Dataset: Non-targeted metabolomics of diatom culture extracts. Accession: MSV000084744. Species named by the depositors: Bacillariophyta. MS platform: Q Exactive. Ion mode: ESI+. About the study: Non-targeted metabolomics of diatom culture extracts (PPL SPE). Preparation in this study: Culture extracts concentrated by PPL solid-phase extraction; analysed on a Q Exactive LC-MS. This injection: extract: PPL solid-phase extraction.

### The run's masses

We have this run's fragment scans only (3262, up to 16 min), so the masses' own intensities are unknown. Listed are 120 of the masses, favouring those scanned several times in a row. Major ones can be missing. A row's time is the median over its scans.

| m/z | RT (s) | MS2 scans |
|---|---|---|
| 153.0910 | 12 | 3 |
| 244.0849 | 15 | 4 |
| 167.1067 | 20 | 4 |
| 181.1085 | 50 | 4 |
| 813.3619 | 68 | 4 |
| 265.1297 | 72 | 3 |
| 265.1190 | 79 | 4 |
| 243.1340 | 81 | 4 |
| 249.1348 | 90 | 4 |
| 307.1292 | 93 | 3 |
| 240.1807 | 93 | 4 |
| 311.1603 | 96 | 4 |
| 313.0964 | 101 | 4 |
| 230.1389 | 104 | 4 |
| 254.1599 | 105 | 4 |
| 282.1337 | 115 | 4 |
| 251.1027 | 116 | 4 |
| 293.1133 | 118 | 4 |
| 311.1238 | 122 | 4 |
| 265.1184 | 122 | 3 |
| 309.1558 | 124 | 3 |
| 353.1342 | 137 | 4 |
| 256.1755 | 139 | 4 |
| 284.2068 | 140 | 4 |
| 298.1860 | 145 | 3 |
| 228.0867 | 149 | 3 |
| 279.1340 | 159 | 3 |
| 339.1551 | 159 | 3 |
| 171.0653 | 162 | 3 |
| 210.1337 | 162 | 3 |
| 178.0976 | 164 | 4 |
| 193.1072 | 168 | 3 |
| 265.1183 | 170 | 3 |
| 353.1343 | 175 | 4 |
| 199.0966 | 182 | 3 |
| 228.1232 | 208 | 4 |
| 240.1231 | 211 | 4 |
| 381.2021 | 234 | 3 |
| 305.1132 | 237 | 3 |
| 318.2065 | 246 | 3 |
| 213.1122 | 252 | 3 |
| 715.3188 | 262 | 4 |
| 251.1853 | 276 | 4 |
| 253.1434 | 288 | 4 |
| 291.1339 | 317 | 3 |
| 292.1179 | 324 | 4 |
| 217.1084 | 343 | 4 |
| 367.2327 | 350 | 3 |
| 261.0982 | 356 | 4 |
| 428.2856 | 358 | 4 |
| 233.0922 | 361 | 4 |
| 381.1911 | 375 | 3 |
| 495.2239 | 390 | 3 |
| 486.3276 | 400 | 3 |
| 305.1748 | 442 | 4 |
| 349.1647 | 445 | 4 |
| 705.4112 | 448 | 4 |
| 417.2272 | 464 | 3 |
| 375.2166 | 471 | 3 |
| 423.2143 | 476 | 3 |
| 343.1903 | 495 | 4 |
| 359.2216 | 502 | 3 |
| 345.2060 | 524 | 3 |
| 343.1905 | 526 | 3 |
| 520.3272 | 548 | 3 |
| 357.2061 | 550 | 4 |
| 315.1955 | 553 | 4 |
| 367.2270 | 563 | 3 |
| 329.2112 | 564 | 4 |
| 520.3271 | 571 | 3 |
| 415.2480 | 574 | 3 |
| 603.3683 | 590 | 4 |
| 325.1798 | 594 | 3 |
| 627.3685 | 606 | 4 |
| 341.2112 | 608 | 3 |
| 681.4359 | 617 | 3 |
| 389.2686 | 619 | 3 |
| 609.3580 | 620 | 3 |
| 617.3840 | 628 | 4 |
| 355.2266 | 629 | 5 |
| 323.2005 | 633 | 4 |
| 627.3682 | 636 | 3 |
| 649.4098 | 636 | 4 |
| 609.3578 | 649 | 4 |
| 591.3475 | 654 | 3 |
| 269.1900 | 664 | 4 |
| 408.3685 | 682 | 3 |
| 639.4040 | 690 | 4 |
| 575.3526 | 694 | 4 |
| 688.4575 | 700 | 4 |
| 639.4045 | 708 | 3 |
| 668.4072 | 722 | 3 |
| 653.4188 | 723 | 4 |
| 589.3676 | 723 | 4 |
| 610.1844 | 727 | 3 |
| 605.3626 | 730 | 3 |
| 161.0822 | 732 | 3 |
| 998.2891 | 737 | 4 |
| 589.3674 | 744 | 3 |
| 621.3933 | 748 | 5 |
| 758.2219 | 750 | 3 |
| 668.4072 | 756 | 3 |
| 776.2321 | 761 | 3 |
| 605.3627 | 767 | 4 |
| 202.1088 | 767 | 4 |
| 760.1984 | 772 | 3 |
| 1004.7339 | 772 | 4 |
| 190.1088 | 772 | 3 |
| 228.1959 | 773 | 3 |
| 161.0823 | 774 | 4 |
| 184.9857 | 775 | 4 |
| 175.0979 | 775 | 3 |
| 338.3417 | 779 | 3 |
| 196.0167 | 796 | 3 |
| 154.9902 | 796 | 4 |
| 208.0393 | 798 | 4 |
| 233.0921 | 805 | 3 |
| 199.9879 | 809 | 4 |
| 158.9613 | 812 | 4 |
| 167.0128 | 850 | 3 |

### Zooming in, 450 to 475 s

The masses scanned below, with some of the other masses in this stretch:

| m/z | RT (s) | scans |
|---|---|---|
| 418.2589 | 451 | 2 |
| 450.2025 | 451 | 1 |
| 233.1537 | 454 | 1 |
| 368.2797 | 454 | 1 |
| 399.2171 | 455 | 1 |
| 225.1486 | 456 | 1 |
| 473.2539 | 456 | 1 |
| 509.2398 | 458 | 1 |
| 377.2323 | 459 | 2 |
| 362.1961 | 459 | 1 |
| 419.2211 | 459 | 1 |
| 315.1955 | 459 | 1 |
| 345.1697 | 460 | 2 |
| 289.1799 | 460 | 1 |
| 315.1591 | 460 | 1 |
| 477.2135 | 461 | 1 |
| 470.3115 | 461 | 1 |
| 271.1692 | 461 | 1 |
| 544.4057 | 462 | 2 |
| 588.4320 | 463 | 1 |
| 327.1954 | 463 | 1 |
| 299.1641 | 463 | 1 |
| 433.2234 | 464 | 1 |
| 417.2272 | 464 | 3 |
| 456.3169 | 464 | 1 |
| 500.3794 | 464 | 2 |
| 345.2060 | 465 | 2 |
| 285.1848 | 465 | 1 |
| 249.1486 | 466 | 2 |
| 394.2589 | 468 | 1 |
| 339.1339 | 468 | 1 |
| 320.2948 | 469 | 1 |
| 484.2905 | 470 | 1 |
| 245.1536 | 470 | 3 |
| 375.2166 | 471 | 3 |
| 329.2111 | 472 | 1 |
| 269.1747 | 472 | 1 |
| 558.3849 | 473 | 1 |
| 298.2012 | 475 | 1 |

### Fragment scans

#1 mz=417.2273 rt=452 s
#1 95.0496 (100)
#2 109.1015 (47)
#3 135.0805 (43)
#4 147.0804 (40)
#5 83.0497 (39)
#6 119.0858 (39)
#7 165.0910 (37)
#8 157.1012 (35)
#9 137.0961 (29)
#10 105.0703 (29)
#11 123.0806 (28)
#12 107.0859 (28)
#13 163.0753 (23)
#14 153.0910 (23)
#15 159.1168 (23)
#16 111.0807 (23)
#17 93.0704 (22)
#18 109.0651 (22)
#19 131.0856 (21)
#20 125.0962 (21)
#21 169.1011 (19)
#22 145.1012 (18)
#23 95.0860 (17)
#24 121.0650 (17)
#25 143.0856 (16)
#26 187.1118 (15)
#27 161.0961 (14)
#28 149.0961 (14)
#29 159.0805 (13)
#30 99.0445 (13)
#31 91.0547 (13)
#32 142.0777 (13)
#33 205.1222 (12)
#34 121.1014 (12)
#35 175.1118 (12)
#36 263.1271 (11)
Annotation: C24H33O6+; most likely C24H32O6 as [M+H]+. No structure assigned.
Annotated peaks: 205.1222 C13H17O2+ | 187.1118 C13H15O+ | 175.1118 C12H15O+ | 169.1011 C13H13+ | 165.0910 C10H13O2+ | 163.0753 C10H11O2+ | 161.0961 C11H13O+ | 159.1168 C12H15+ | 159.0805 C11H11O+ | 157.1012 C12H13+ | 153.0910 C9H13O2+ | 147.0804 C10H11O+ | 143.0856 C11H11+ | 142.0777 C11H10+• | 137.0961 C9H13O+ | 131.0856 C10H11+ | 125.0962 C8H13O+ | 121.0650 C8H9O+ | 119.0858 C9H11+ | 111.0807 C7H11O+ | 109.1015 C8H13+ | 109.0651 C7H9O+ | 107.0859 C8H11+ | 105.0703 C8H9+ | 99.0445 C5H7O2+ | 95.0860 C7H11+ | 95.0496 C6H7O+ | 93.0704 C7H9+ | 91.0547 C7H7+ | 83.0497 C5H7O+

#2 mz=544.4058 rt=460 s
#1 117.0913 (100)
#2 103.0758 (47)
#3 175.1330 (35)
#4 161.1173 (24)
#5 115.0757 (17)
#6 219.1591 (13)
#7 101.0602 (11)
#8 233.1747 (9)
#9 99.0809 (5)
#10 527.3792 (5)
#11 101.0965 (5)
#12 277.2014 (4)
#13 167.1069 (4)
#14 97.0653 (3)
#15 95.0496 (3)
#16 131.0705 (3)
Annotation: C26H58NO10+; most likely C26H54O10 as [M+NH4]+. No structure assigned.
Annotated peaks: 527.3792 C26H55O10+ (NH3 lost) | 277.2014 C14H29O5+ | 233.1747 C12H25O4+ | 219.1591 C11H23O4+ | 175.1330 C9H19O3+ | 167.1069 C10H15O2+ | 161.1173 C8H17O3+ | 117.0913 C6H13O2+ | 115.0757 C6H11O2+ | 103.0758 C5H11O2+ | 101.0965 C6H13O+ | 101.0602 C5H9O2+ | 99.0809 C6H11O+
Candidates for C26H54O10 [M+NH4]+, with the chance of each: CC(O)COC(C)COC(C)COC(C)COC(C)COC(C)COC(C)COC(C)COCCO (in silico) 15% | CCOCC(O)COC(C)COC(C)COC(C)COC(C)COC(C)COC(C)COC(C)CO 5% | CC(CO)OCC(C)OCC(C)OCC(C)OCC(C)OCC(C)OCC(C)OCC(C)OCCO (in silico) 5% | none of these 75%

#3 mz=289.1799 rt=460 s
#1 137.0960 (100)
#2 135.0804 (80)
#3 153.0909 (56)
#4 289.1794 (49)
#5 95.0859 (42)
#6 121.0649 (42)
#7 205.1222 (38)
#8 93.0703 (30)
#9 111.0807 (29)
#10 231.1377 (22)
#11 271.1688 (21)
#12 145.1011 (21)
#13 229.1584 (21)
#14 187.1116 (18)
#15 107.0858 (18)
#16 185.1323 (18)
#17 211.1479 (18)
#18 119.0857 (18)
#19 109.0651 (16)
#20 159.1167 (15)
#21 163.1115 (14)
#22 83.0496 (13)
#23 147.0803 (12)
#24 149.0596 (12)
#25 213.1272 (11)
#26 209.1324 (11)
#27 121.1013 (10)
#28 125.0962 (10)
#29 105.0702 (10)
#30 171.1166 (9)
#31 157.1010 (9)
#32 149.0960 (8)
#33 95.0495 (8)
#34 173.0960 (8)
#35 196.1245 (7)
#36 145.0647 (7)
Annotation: The ion is C18H25O3+.
Annotated peaks: 289.1794 C18H25O3+ (precursor) | 271.1688 C18H23O2+ (H2O lost) | 231.1377 C15H19O2+ (C3H6O lost) | 229.1584 C16H21O+ (C2H4O2 lost) | 213.1272 C15H17O+ (C3H8O2 lost) | 211.1479 C16H19+ (C2H6O3 lost) | 209.1324 C16H17+ | 205.1222 C13H17O2+ (C5H8O lost) | 187.1116 C13H15O+ (C5H10O2 lost) | 185.1323 C14H17+ (C4H8O3 lost) | 173.0960 C12H13O+ (C6H12O2 lost) | 171.1166 C13H15+ (C5H10O3 lost) | 163.1115 C11H15O+ (C7H10O2 lost) | 159.1167 C12H15+ (C6H10O3 lost) | 157.1010 C12H13+ (C6H12O3 lost) | 153.0909 C9H13O2+ (C9H12O lost) | 149.0596 C9H9O2+ (C9H16O lost) | 147.0803 C10H11O+ (C8H14O2 lost) | 145.0647 C10H9O+ (C8H16O2 lost) | 137.0960 C9H13O+ (C9H12O2 lost) | 125.0962 C8H13O+ (C10H12O2 lost) | 121.0649 C8H9O+ (C10H16O2 lost) | 119.0857 C9H11+ (C9H14O3 lost) | 111.0807 C7H11O+ (C11H14O2 lost) | 109.0651 C7H9O+ (C11H16O2 lost) | 107.0858 C8H11+ (C10H14O3 lost) | 105.0702 C8H9+ (C10H16O3 lost) | 95.0859 C7H11+ (C11H14O3 lost) | 95.0495 C6H7O+ (C12H18O2 lost) | 93.0703 C7H9+ (C11H16O3 lost) | 83.0496 C5H7O+

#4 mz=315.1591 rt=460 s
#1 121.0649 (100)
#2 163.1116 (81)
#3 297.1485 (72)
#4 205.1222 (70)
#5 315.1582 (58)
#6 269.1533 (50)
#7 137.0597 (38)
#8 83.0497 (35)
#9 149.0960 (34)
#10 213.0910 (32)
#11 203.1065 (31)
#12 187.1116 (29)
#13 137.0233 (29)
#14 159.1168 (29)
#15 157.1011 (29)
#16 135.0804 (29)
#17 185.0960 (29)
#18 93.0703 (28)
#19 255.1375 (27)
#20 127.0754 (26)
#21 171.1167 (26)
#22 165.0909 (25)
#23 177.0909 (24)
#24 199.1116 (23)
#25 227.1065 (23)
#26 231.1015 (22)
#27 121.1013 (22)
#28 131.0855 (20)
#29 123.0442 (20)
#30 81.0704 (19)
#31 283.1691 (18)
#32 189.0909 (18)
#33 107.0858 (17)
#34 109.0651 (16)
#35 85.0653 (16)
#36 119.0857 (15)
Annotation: The ion is C19H23O4+.
Annotated peaks: 315.1582 C19H23O4+ (precursor) | 297.1485 C19H21O3+ (H2O lost) | 269.1533 C18H21O2+ (CH2O2 lost) | 255.1375 C17H19O2+ (C2H4O2 lost) | 231.1015 C14H15O3+ (C5H8O lost) | 227.1065 C15H15O2+ (C4H8O2 lost) | 213.0910 C14H13O2+ (C5H10O2 lost) | 205.1222 C13H17O2+ (C6H6O2 lost) | 203.1065 C13H15O2+ (C6H8O2 lost) | 199.1116 C14H15O+ (C5H8O3 lost) | 189.0909 C12H13O2+ (C7H10O2 lost) | 187.1116 C13H15O+ (C6H8O3 lost) | 185.0960 C13H13O+ (C6H10O3 lost) | 177.0909 C11H13O2+ (C8H10O2 lost) | 171.1167 C13H15+ (C6H8O4 lost) | 165.0909 C10H13O2+ (C9H10O2 lost) | 163.1116 C11H15O+ (C8H8O3 lost) | 159.1168 C12H15+ (C7H8O4 lost) | 157.1011 C12H13+ (C7H10O4 lost) | 137.0597 C8H9O2+ (C11H14O2 lost) | 137.0233 C7H5O3+ (C12H18O lost) | 131.0855 C10H11+ (C9H12O4 lost) | 127.0754 C7H11O2+ (C12H12O2 lost) | 123.0442 C7H7O2+ (C12H16O2 lost) | 121.0649 C8H9O+ (C11H14O3 lost) | 119.0857 C9H11+ (C10H12O4 lost) | 109.0651 C7H9O+ | 107.0858 C8H11+ | 93.0703 C7H9+ | 85.0653 C5H9O+ | 83.0497 C5H7O+ | 81.0704 C6H9+

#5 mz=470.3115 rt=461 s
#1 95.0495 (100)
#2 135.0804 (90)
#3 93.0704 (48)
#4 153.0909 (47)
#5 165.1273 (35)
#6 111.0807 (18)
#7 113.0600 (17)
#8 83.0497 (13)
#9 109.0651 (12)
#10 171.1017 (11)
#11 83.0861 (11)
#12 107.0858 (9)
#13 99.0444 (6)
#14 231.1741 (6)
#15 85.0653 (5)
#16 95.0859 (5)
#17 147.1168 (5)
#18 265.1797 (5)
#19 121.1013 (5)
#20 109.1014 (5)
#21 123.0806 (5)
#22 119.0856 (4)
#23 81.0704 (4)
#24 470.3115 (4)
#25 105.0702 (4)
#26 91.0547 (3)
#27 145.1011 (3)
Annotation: C25H44NO7+; most likely C25H40O7 as [M+NH4]+. No structure assigned.
Annotated peaks: 470.3115 C25H44NO7+ (precursor) | 265.1797 C16H25O3+ | 231.1741 C16H23O+ | 171.1017 C9H15O3+ | 165.1273 C11H17O+ | 153.0909 C9H13O2+ | 147.1168 C11H15+ | 119.0856 C9H11+ | 113.0600 C6H9O2+ | 111.0807 C7H11O+ | 109.1014 C8H13+ | 109.0651 C7H9O+ | 107.0858 C8H11+ | 99.0444 C5H7O2+ | 95.0859 C7H11+ | 95.0495 C6H7O+ | 93.0704 C7H9+ | 85.0653 C5H9O+ | 83.0861 C6H11+ | 83.0497 C5H7O+ | 81.0704 C6H9+

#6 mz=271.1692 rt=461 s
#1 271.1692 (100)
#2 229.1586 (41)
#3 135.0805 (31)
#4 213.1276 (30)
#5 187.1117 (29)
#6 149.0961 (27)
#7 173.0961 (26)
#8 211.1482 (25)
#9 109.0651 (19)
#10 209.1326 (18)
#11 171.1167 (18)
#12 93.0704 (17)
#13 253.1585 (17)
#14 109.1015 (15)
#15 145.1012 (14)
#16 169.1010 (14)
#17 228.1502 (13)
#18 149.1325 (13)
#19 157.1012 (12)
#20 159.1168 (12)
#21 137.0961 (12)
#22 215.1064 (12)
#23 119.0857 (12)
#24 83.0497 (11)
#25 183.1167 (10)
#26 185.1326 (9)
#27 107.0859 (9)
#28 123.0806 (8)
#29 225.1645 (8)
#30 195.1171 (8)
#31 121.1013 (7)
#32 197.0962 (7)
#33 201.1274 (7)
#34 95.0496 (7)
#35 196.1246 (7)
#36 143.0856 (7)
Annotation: The ion is C18H23O2+.
Annotated peaks: 271.1692 C18H23O2+ (precursor) | 253.1585 C18H21O+ (H2O lost) | 229.1586 C16H21O+ (C2H2O lost) | 228.1502 C16H20O+• | 225.1645 C17H21+ (CH2O2 lost) | 215.1064 C14H15O2+ (C4H8 lost) | 213.1276 C15H17O+ (C3H6O lost) | 211.1482 C16H19+ (C2H4O2 lost) | 209.1326 C16H17+ (C2H6O2 lost) | 201.1274 C14H17O+ (C4H6O lost) | 197.0962 C14H13O+ (C4H10O lost) | 196.1246 C15H16+• | 195.1171 C15H15+ (C3H8O2 lost) | 187.1117 C13H15O+ (C5H8O lost) | 185.1326 C14H17+ (C4H6O2 lost) | 183.1167 C14H15+ (C4H8O2 lost) | 173.0961 C12H13O+ (C6H10O lost) | 171.1167 C13H15+ (C5H8O2 lost) | 169.1010 C13H13+ (C5H10O2 lost) | 159.1168 C12H15+ (C6H8O2 lost) | 157.1012 C12H13+ (C6H10O2 lost) | 149.1325 C11H17+ (C7H6O2 lost) | 143.0856 C11H11+ (C7H12O2 lost) | 137.0961 C9H13O+ (C9H10O lost) | 119.0857 C9H11+ (C9H12O2 lost) | 109.1015 C8H13+ (C10H10O2 lost) | 109.0651 C7H9O+ (C11H14O lost) | 107.0859 C8H11+ (C10H12O2 lost) | 95.0496 C6H7O+ (C12H16O lost) | 93.0704 C7H9+ (C11H14O2 lost) | 83.0497 C5H7O+ (C13H16O lost)

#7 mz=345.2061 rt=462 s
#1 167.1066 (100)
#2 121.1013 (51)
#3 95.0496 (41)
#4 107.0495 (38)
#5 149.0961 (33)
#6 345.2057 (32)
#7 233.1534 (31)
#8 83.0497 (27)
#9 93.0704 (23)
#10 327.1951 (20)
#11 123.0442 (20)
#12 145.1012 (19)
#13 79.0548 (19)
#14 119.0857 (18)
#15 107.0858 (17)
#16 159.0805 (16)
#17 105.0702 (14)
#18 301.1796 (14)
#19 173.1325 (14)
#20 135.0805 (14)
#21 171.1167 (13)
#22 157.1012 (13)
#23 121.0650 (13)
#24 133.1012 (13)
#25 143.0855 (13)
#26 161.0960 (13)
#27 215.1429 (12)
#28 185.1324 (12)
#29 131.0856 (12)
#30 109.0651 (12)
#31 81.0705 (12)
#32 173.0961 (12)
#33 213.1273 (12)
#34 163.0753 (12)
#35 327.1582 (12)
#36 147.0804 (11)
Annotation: The ion is C21H29O4+.
Annotated peaks: 345.2057 C21H29O4+ (precursor) | 327.1951 C21H27O3+ (H2O lost) | 301.1796 C19H25O3+ (C2H4O lost) | 233.1534 C15H21O2+ (C6H8O2 lost) | 215.1429 C15H19O+ (C6H10O3 lost) | 213.1273 C15H17O+ (C6H12O3 lost) | 185.1324 C14H17+ (C7H12O4 lost) | 173.1325 C13H17+ (C8H12O4 lost) | 173.0961 C12H13O+ (C9H16O3 lost) | 171.1167 C13H15+ (C8H14O4 lost) | 167.1066 C10H15O2+ (C11H14O2 lost) | 163.0753 C10H11O2+ (C11H18O2 lost) | 161.0960 C11H13O+ (C10H16O3 lost) | 159.0805 C11H11O+ (C10H18O3 lost) | 157.1012 C12H13+ (C9H16O4 lost) | 147.0804 C10H11O+ (C11H18O3 lost) | 143.0855 C11H11+ | 131.0856 C10H11+ | 123.0442 C7H7O2+ | 121.0650 C8H9O+ | 119.0857 C9H11+ | 109.0651 C7H9O+ | 107.0858 C8H11+ | 107.0495 C7H7O+ | 105.0702 C8H9+ | 95.0496 C6H7O+ | 93.0704 C7H9+ | 83.0497 C5H7O+ | 81.0705 C6H9+ | 79.0548 C6H7+

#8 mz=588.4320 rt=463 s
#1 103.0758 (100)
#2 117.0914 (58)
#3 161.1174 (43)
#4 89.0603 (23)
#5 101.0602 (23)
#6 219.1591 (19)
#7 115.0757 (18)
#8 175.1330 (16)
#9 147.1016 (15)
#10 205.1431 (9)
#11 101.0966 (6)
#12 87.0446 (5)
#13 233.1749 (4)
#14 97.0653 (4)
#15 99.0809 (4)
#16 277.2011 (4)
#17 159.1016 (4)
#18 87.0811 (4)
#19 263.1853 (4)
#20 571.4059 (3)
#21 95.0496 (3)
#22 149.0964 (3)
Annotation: C28H62NO11+; most likely C28H58O11 as [M+NH4]+. No structure assigned. Likely class: Organooxygen compounds.
Annotated peaks: 233.1749 C12H25O4+ | 219.1591 C11H23O4+ | 205.1431 C10H21O4+ | 175.1330 C9H19O3+ | 161.1174 C8H17O3+ | 147.1016 C7H15O3+ | 117.0914 C6H13O2+ | 115.0757 C6H11O2+ | 103.0758 C5H11O2+ | 101.0966 C6H13O+ | 101.0602 C5H9O2+ | 99.0809 C6H11O+ | 97.0653 C6H9O+ | 89.0603 C4H9O2+ | 87.0446 C4H7O2+

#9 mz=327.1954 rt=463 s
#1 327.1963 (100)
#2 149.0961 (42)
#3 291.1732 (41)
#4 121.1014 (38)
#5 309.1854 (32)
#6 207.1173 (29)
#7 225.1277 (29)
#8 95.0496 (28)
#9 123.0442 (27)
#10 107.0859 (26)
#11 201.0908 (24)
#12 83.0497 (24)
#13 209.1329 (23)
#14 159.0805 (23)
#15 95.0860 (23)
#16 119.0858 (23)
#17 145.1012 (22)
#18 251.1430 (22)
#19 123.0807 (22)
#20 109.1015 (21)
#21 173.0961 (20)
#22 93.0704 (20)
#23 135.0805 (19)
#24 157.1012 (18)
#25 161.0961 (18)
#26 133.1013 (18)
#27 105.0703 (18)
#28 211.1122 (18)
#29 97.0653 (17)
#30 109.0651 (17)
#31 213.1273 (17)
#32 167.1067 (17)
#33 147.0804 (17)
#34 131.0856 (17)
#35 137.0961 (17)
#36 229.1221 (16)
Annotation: The ion is C21H27O3+.
Annotated peaks: 327.1963 C21H27O3+ (precursor) | 309.1854 C21H25O2+ (H2O lost) | 251.1430 C18H19O+ (C3H8O2 lost) | 229.1221 C15H17O2+ (C6H10O lost) | 225.1277 C16H17O+ (C5H10O2 lost) | 213.1273 C15H17O+ (C6H10O2 lost) | 211.1122 C15H15O+ (C6H12O2 lost) | 209.1329 C16H17+ (C5H10O3 lost) | 207.1173 C16H15+ (C5H12O3 lost) | 201.0908 C13H13O2+ (C8H14O lost) | 173.0961 C12H13O+ (C9H14O2 lost) | 167.1067 C10H15O2+ (C11H12O lost) | 161.0961 C11H13O+ (C10H14O2 lost) | 159.0805 C11H11O+ (C10H16O2 lost) | 157.1012 C12H13+ (C9H14O3 lost) | 147.0804 C10H11O+ (C11H16O2 lost) | 137.0961 C9H13O+ (C12H14O2 lost) | 131.0856 C10H11+ (C11H16O3 lost) | 123.0442 C7H7O2+ | 119.0858 C9H11+ | 109.1015 C8H13+ | 109.0651 C7H9O+ | 107.0859 C8H11+ | 105.0703 C8H9+ | 97.0653 C6H9O+ | 95.0860 C7H11+ | 95.0496 C6H7O+ | 93.0704 C7H9+ | 83.0497 C5H7O+

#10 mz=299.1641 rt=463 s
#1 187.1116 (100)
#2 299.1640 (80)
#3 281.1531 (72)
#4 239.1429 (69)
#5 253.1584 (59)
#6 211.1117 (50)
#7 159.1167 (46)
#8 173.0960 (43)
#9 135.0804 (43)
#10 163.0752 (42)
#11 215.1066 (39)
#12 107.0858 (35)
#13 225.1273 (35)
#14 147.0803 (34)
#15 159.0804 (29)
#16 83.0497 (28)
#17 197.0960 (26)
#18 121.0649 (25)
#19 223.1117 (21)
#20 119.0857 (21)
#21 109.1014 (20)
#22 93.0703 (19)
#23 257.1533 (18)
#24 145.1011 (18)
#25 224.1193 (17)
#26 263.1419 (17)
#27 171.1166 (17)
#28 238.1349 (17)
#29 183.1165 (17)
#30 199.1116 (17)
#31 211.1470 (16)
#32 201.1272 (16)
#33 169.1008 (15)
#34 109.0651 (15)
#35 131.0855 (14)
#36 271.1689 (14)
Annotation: The ion is C19H23O3+.
Annotated peaks: 299.1640 C19H23O3+ (precursor) | 281.1531 C19H21O2+ (H2O lost) | 271.1689 C18H23O2+ (CO lost) | 257.1533 C17H21O2+ (C2H2O lost) | 253.1584 C18H21O+ (CH2O2 lost) | 239.1429 C17H19O+ (C2H4O2 lost) | 238.1349 C17H18O+• | 225.1273 C16H17O+ (C3H6O2 lost) | 224.1193 C16H16O+• | 223.1117 C16H15O+ (C3H8O2 lost) | 215.1066 C14H15O2+ (C5H8O lost) | 211.1117 C15H15O+ (C4H8O2 lost) | 201.1272 C14H17O+ (C5H6O2 lost) | 199.1116 C14H15O+ (C5H8O2 lost) | 197.0960 C14H13O+ (C5H10O2 lost) | 187.1116 C13H15O+ (C6H8O2 lost) | 183.1165 C14H15+ (C5H8O3 lost) | 173.0960 C12H13O+ (C7H10O2 lost) | 171.1166 C13H15+ (C6H8O3 lost) | 169.1008 C13H13+ (C6H10O3 lost) | 163.0752 C10H11O2+ (C9H12O lost) | 159.1167 C12H15+ (C7H8O3 lost) | 159.0804 C11H11O+ (C8H12O2 lost) | 147.0803 C10H11O+ (C9H12O2 lost) | 131.0855 C10H11+ (C9H12O3 lost) | 121.0649 C8H9O+ (C11H14O2 lost) | 119.0857 C9H11+ (C10H12O3 lost) | 109.1014 C8H13+ (C11H10O3 lost) | 109.0651 C7H9O+ (C12H14O2 lost) | 107.0858 C8H11+ (C11H12O3 lost) | 93.0703 C7H9+ | 83.0497 C5H7O+

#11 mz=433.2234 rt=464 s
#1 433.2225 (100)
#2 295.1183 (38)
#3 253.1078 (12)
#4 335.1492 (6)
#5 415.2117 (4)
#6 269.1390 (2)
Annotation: C25H29N4O3+; most likely C25H28N4O3 as [M+H]+. No structure assigned.

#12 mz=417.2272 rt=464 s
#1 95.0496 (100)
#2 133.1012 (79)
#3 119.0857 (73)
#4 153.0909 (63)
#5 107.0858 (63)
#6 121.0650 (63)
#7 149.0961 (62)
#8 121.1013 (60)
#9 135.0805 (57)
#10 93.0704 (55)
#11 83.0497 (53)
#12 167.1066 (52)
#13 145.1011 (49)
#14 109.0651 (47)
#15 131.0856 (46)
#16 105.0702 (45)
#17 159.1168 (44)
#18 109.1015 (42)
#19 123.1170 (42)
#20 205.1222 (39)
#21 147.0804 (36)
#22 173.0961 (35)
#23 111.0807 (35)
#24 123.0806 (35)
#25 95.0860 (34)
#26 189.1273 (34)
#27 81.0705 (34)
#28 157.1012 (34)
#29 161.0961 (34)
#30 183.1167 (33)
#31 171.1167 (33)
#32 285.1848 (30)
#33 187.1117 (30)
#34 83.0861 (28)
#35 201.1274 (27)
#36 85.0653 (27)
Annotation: C24H33O6+; most likely C24H32O6 as [M+H]+. No structure assigned.
Annotated peaks: 285.1848 C19H25O2+ (C5H8O4 lost) | 205.1222 C13H17O2+ | 201.1274 C14H17O+ | 189.1273 C13H17O+ | 187.1117 C13H15O+ | 183.1167 C14H15+ | 173.0961 C12H13O+ | 171.1167 C13H15+ | 167.1066 C10H15O2+ | 161.0961 C11H13O+ | 159.1168 C12H15+ | 157.1012 C12H13+ | 153.0909 C9H13O2+ | 147.0804 C10H11O+ | 131.0856 C10H11+ | 123.1170 C9H15+ | 121.0650 C8H9O+ | 119.0857 C9H11+ | 111.0807 C7H11O+ | 109.1015 C8H13+ | 109.0651 C7H9O+ | 107.0858 C8H11+ | 105.0702 C8H9+ | 95.0860 C7H11+ | 95.0496 C6H7O+ | 93.0704 C7H9+ | 85.0653 C5H9O+ | 83.0861 C6H11+ | 83.0497 C5H7O+ | 81.0705 C6H9+

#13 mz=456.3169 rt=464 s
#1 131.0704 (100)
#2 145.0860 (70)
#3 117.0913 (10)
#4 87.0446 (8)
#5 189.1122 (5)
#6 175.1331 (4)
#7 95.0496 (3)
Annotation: C21H46NO9+; most likely C21H42O9 as [M+NH4]+. No structure assigned.
Annotated peaks: 189.1122 C9H17O4+ | 131.0704 C6H11O3+ | 117.0913 C6H13O2+ | 87.0446 C4H7O2+

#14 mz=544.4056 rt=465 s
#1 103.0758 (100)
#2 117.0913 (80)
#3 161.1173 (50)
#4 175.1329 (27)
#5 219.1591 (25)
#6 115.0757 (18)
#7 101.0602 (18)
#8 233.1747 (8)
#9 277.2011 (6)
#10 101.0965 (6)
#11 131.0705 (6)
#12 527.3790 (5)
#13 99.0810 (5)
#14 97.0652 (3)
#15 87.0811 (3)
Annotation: C26H58NO10+; most likely C26H54O10 as [M+NH4]+. No structure assigned.
Annotated peaks: 527.3790 C26H55O10+ (NH3 lost) | 277.2011 C14H29O5+ | 233.1747 C12H25O4+ | 219.1591 C11H23O4+ | 175.1329 C9H19O3+ | 161.1173 C8H17O3+ | 131.0705 C6H11O3+ | 117.0913 C6H13O2+ | 115.0757 C6H11O2+ | 103.0758 C5H11O2+ | 101.0965 C6H13O+ | 101.0602 C5H9O2+ | 99.0810 C6H11O+
Candidates for C26H54O10 [M+NH4]+, with the chance of each: CC(O)COC(C)COC(C)COC(C)COC(C)COC(C)COC(C)COC(C)COCCO (in silico) 15% | CCOCC(O)COC(C)COC(C)COC(C)COC(C)COC(C)COC(C)COC(C)CO 5% | CC(CO)OCC(C)OCC(C)OCC(C)OCC(C)OCC(C)OCC(C)OCC(C)OCCO (in silico) 5% | none of these 75%

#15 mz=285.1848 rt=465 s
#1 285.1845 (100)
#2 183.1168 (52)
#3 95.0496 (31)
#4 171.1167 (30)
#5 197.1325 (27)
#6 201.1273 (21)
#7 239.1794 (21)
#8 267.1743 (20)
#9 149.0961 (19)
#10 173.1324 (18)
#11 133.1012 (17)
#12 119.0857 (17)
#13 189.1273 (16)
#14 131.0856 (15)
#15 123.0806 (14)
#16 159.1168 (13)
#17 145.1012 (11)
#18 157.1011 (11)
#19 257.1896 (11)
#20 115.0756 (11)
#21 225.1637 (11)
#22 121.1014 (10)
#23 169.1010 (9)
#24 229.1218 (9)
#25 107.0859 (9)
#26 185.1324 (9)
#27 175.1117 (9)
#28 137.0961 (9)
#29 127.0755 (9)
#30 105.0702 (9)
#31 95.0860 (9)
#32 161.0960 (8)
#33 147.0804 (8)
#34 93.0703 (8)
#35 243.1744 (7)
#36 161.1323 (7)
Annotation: The ion is C19H25O2+.
Annotated peaks: 285.1845 C19H25O2+ (precursor) | 267.1743 C19H23O+ (H2O lost) | 257.1896 C18H25O+ (CO lost) | 243.1744 C17H23O+ (C2H2O lost) | 239.1794 C18H23+ (CH2O2 lost) | 229.1218 C15H17O2+ (C4H8 lost) | 225.1637 C17H21+ (C2H4O2 lost) | 201.1273 C14H17O+ (C5H8O lost) | 197.1325 C15H17+ (C4H8O2 lost) | 189.1273 C13H17O+ (C6H8O lost) | 185.1324 C14H17+ (C5H8O2 lost) | 183.1168 C14H15+ (C5H10O2 lost) | 175.1117 C12H15O+ (C7H10O lost) | 173.1324 C13H17+ (C6H8O2 lost) | 171.1167 C13H15+ (C6H10O2 lost) | 169.1010 C13H13+ (C6H12O2 lost) | 161.1323 C12H17+ (C7H8O2 lost) | 161.0960 C11H13O+ (C8H12O lost) | 159.1168 C12H15+ (C7H10O2 lost) | 157.1011 C12H13+ (C7H12O2 lost) | 147.0804 C10H11O+ (C9H14O lost) | 137.0961 C9H13O+ (C10H12O lost) | 131.0856 C10H11+ (C9H14O2 lost) | 127.0755 C7H11O2+ (C12H14 lost) | 119.0857 C9H11+ (C10H14O2 lost) | 115.0756 C6H11O2+ (C13H14 lost) | 107.0859 C8H11+ (C11H14O2 lost) | 105.0702 C8H9+ (C11H16O2 lost) | 95.0860 C7H11+ (C12H14O2 lost) | 95.0496 C6H7O+ (C13H18O lost) | 93.0703 C7H9+ (C12H16O2 lost)

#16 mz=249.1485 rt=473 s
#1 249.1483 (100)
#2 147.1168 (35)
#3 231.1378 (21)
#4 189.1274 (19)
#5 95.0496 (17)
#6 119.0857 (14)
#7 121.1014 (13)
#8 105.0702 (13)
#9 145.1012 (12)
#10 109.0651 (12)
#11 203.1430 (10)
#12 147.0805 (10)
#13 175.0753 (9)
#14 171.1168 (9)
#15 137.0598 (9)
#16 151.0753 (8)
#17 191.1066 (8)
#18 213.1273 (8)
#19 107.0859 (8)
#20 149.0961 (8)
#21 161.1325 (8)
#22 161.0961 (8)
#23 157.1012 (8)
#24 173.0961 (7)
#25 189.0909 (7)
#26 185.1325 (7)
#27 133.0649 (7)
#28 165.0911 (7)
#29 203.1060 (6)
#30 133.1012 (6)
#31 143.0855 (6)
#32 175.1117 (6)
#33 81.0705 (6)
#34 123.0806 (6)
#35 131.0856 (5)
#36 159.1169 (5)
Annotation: The ion is C15H21O3+.
Annotated peaks: 249.1483 C15H21O3+ (precursor) | 231.1378 C15H19O2+ (H2O lost) | 213.1273 C15H17O+ (2 H2O lost) | 203.1430 C14H19O+ (CH2O2 lost) | 203.1060 C13H15O2+ (C2H6O lost) | 191.1066 C12H15O2+ (C3H6O lost) | 189.1274 C13H17O+ (C2H4O2 lost) | 189.0909 C12H13O2+ (C3H8O lost) | 185.1325 C14H17+ (CH2O2 + H2O lost) | 175.1117 C12H15O+ (C3H6O2 lost) | 175.0753 C11H11O2+ (C4H10O lost) | 173.0961 C12H13O+ (C3H8O2 lost) | 171.1168 C13H15+ (C2H6O3 lost) | 165.0911 C10H13O2+ (C5H8O lost) | 161.1325 C12H17+ (C3H4O3 lost) | 161.0961 C11H13O+ (C4H8O2 lost) | 159.1169 C12H15+ (C3H6O3 lost) | 157.1012 C12H13+ (C3H8O3 lost) | 151.0753 C9H11O2+ (C6H10O lost) | 147.1168 C11H15+ (C4H6O3 lost) | 147.0805 C10H11O+ (C5H10O2 lost) | 143.0855 C11H11+ (C4H10O3 lost) | 137.0598 C8H9O2+ (C7H12O lost) | 133.0649 C9H9O+ (C6H12O2 lost) | 131.0856 C10H11+ (C5H10O3 lost) | 119.0857 C9H11+ (C6H10O3 lost) | 109.0651 C7H9O+ (C8H12O2 lost) | 107.0859 C8H11+ (C7H10O3 lost) | 105.0702 C8H9+ (C7H12O3 lost) | 95.0496 C6H7O+ (C9H14O2 lost) | 81.0705 C6H9+ (C9H12O3 lost)

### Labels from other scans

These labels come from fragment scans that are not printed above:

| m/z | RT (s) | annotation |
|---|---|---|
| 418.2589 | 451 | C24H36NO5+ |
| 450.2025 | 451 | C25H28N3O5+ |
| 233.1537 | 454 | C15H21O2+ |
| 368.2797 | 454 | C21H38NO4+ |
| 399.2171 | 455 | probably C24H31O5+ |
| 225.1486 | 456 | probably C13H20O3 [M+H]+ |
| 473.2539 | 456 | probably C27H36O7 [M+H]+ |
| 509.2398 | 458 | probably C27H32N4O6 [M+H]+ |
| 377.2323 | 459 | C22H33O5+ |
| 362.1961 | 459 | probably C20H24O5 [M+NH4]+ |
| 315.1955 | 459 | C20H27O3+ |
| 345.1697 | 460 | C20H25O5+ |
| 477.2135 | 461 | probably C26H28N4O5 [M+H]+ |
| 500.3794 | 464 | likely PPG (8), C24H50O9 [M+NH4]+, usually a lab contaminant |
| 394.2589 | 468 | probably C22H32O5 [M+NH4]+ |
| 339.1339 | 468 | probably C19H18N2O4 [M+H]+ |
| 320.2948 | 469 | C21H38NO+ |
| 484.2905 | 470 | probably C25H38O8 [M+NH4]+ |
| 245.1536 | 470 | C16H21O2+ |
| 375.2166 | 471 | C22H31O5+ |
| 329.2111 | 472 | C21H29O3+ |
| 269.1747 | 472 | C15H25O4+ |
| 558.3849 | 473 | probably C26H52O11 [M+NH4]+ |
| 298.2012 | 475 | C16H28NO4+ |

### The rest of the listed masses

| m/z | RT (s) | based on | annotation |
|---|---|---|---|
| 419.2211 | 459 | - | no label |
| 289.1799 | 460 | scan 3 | C18H25O3+ |
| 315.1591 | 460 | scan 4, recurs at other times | C19H23O4+ (perhaps background, or a peak's tail) |
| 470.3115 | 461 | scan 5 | probably C25H40O7 [M+NH4]+ |
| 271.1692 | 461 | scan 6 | C18H23O2+ |
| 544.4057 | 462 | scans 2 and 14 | probably C26H54O10 [M+NH4]+ |
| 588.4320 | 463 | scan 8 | probably C28H58O11 [M+NH4]+ |
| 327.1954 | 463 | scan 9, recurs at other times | C21H27O3+ (perhaps background, or a peak's tail) |
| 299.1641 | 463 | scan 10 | C19H23O3+ |
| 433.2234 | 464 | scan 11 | probably C25H28N4O3 [M+H]+ |
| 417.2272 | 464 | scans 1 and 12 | probably C24H32O6 [M+H]+ |
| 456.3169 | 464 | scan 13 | probably C21H42O9 [M+NH4]+ |
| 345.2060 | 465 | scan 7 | C21H29O4+ |
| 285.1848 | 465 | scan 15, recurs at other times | C19H25O2+ (perhaps background, or a peak's tail) |
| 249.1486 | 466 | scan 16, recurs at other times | C15H21O3+ (perhaps background, or a peak's tail) |